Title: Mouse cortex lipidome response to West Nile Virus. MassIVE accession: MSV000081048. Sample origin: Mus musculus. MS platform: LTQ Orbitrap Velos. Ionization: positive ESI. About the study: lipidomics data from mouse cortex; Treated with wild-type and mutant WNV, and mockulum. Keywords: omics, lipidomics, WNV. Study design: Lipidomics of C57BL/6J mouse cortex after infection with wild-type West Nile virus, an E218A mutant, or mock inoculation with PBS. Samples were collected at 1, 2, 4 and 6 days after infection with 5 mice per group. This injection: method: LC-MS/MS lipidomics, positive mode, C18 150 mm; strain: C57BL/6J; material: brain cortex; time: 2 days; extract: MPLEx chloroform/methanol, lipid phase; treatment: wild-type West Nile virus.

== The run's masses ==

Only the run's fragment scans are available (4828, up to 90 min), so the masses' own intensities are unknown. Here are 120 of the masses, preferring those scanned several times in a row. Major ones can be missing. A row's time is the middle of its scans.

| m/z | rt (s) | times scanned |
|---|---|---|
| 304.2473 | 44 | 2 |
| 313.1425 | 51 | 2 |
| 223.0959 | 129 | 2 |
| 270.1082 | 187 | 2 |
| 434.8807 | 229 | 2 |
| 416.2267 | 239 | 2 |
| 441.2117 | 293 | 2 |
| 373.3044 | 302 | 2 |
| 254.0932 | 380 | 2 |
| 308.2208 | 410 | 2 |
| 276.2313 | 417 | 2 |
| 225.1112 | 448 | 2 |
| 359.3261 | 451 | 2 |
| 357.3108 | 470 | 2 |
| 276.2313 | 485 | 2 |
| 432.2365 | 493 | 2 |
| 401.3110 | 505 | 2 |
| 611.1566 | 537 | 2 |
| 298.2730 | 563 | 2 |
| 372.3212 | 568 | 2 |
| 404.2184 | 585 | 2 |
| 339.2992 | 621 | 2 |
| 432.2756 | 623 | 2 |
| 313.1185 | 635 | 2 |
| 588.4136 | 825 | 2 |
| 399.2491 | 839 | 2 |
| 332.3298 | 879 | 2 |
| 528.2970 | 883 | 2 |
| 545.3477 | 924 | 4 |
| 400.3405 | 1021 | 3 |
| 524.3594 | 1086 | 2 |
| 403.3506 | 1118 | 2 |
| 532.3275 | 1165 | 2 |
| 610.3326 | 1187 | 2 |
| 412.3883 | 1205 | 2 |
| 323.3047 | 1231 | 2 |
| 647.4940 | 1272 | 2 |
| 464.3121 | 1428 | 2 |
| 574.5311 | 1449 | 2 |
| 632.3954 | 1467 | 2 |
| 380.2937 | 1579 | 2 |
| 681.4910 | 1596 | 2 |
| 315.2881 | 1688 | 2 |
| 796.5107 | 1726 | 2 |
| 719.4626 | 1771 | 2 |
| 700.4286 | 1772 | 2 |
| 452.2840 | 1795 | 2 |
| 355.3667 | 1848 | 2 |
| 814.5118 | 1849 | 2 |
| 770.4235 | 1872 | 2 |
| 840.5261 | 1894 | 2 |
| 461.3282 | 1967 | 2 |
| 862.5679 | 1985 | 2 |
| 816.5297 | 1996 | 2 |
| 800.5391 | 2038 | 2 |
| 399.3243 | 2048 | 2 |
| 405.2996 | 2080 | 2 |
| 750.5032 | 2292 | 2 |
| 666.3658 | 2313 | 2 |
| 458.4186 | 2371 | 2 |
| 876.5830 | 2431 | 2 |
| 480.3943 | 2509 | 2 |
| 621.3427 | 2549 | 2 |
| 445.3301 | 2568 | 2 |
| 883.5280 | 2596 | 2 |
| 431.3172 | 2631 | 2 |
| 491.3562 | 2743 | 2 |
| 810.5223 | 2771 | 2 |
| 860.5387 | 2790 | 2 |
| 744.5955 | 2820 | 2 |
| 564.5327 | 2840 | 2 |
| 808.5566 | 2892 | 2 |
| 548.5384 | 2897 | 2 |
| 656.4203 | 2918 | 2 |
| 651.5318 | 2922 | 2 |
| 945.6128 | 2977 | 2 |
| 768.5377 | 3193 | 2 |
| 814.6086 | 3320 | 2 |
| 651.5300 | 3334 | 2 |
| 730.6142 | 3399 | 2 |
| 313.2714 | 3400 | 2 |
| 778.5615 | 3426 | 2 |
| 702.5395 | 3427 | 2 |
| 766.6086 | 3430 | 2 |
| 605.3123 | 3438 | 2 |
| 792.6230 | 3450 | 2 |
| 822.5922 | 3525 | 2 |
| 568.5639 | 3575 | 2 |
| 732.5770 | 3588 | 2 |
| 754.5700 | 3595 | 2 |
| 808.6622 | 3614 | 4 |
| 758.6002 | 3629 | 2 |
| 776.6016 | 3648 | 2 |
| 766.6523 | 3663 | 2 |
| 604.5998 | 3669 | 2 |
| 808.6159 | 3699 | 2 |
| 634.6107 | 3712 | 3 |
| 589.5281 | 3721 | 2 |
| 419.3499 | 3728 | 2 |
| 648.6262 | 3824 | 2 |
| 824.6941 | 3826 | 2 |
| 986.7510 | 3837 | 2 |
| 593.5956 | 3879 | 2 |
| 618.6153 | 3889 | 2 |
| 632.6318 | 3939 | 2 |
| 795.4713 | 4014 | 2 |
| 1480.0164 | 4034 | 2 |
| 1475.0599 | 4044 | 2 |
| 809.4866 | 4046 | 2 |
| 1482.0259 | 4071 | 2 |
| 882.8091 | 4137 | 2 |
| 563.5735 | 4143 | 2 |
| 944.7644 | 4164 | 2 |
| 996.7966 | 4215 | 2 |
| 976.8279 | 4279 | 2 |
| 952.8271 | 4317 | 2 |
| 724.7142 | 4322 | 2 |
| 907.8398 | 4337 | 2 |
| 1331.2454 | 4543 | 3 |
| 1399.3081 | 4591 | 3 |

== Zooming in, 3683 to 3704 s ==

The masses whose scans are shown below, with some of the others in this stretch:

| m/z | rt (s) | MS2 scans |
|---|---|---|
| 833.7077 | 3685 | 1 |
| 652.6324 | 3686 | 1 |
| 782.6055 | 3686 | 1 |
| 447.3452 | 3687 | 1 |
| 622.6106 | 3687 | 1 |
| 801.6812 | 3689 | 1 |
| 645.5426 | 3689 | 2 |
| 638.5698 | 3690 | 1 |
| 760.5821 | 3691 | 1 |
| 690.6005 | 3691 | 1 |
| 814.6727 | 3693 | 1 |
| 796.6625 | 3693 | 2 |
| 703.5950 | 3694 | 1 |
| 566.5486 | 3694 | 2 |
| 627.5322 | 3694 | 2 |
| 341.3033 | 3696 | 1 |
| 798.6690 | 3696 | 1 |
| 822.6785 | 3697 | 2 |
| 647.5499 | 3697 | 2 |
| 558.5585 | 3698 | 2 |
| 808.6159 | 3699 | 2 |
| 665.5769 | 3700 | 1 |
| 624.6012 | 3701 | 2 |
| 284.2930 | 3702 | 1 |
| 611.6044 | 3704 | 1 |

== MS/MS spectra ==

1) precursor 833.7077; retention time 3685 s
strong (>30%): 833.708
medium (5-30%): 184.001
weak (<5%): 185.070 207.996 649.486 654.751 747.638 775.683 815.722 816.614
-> C47H98N2O7P+; most likely C47H97N2O7P as [M+H]+. No structure assigned. This scan alone may not settle the call.

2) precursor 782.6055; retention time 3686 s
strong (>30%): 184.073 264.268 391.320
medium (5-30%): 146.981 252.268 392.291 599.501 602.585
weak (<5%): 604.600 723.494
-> Tentative composition C45H85NO7P+.

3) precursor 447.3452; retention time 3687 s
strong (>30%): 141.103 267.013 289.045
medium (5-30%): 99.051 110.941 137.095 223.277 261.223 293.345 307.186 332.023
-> C28H47O4+; most likely C28H46O4 as [M+H]+. No structure assigned.

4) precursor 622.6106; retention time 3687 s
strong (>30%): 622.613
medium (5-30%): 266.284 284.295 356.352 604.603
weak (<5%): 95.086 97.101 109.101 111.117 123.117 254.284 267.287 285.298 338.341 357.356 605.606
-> C40H80NO3+; most likely C40H79NO3 as [M+H]+. No structure assigned. Class: Sphingolipids.

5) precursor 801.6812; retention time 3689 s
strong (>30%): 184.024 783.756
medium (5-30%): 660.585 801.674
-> Tentative composition C46H94N2O6P+. This scan alone may not settle the call.

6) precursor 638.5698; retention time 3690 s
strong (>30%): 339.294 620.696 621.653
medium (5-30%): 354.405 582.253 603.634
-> Tentative composition C39H76NO5+. Some main peaks are unassigned, so the spectrum may be mixed.

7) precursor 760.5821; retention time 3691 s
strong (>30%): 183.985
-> Composition C42H83NO8P+; not identified further. This scan alone may not settle the call. Some main peaks are unassigned, so the spectrum may be mixed.

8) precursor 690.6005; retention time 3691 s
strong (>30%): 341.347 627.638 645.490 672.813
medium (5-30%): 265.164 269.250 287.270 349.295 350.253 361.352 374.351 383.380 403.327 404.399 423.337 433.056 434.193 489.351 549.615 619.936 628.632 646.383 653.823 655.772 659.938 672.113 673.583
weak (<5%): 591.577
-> Tentative composition C43H80NO5+. This scan alone may not settle the call.

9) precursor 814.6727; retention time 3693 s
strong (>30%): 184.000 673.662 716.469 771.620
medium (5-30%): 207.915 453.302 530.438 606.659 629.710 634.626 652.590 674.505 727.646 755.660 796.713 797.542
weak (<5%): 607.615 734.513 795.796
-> Tentative composition C47H92NO9+. Another ion of the same compound would help confirm this.

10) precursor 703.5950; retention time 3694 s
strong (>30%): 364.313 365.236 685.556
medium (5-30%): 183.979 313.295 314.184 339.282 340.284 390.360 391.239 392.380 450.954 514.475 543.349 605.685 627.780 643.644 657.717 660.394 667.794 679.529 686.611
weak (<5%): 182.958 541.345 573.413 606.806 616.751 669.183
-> Tentative composition C43H79N2O5+. Another ion of the same compound would help confirm this.

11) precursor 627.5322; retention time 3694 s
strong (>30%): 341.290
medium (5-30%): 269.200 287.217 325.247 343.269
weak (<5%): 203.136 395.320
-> Composition C41H71O4+; not identified further. This scan alone may not settle the call. Some main peaks are unassigned, so the spectrum may be mixed.

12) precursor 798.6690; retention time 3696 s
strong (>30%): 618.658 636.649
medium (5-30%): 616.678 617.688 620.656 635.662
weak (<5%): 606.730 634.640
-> Composition C47H90NO8+; not identified further. The selected precursor is its M+2 isotope peak.

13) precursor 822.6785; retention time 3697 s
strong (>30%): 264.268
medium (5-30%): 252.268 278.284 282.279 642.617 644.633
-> HexCer 18:1;O2/25:2, C49H91NO8, [M+H]+; hexosylceramide by its class-specific fragments.

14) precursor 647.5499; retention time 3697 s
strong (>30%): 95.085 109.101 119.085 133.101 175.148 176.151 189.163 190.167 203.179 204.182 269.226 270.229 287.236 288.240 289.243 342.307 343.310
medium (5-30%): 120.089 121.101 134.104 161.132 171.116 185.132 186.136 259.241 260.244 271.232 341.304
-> Small ions: 133.101 C10H13+, 121.101 C9H13+, 119.085 C9H11+, 109.101 C8H13+, 95.085 C7H11+.

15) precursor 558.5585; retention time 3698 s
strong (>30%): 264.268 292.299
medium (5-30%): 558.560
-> C38H72NO+; most likely C38H75NO3 as [M+H-2H2O]+. No structure assigned.

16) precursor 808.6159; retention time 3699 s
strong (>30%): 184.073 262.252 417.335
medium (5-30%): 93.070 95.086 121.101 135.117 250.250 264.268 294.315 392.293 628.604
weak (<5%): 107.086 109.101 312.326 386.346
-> Composition C47H87NO7P+; not identified further. Class: Glycerophospholipids.

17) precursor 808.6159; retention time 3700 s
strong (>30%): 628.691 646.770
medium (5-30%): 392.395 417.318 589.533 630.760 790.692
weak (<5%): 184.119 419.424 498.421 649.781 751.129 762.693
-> Composition C47H87NO7P+; not identified further. This scan alone may not settle the call.

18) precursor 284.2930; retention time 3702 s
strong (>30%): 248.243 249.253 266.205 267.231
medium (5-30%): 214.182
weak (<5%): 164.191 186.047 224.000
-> Tentative composition C18H38NO+.

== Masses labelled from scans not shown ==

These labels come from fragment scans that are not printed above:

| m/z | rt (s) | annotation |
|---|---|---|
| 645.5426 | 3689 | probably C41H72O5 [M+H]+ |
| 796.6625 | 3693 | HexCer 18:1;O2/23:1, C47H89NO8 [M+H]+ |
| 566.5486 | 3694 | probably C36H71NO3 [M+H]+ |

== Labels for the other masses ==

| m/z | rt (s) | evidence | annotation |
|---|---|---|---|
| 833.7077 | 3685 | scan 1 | probably C47H97N2O7P [M+H]+ |
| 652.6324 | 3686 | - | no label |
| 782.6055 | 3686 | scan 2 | tentatively C45H85NO7P+ |
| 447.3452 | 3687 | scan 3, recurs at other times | probably C28H46O4 [M+H]+ (perhaps background, or a peak's tail) |
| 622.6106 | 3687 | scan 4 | probably C40H79NO3 [M+H]+ |
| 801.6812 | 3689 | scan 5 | tentatively C46H94N2O6P+ |
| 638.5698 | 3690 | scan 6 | tentatively C39H76NO5+ (the spectrum may be mixed) |
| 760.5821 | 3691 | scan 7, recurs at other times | probably C42H83NO8P+ (the spectrum may be mixed) (perhaps background, or a peak's tail) |
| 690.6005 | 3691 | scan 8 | tentatively C43H80NO5+ |
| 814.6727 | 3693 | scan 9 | tentatively C47H92NO9+ |
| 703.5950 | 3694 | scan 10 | tentatively C43H79N2O5+ |
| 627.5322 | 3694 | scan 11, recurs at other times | probably C41H71O4+ (the spectrum may be mixed) (perhaps background, or a peak's tail) |
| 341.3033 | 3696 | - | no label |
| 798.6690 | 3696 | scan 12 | perhaps an isotope peak of C47H90NO8+ |
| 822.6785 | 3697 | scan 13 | HexCer 18:1;O2/25:2, C49H91NO8 [M+H]+ |
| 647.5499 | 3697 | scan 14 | no label |
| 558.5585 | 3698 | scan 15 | probably C38H75NO3 [M+H-2H2O]+ |
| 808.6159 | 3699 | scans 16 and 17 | C47H87NO7P+ |
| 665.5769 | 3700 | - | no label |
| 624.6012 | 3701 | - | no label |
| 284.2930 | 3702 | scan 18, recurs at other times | tentatively C18H38NO+ (perhaps background, or a peak's tail) |
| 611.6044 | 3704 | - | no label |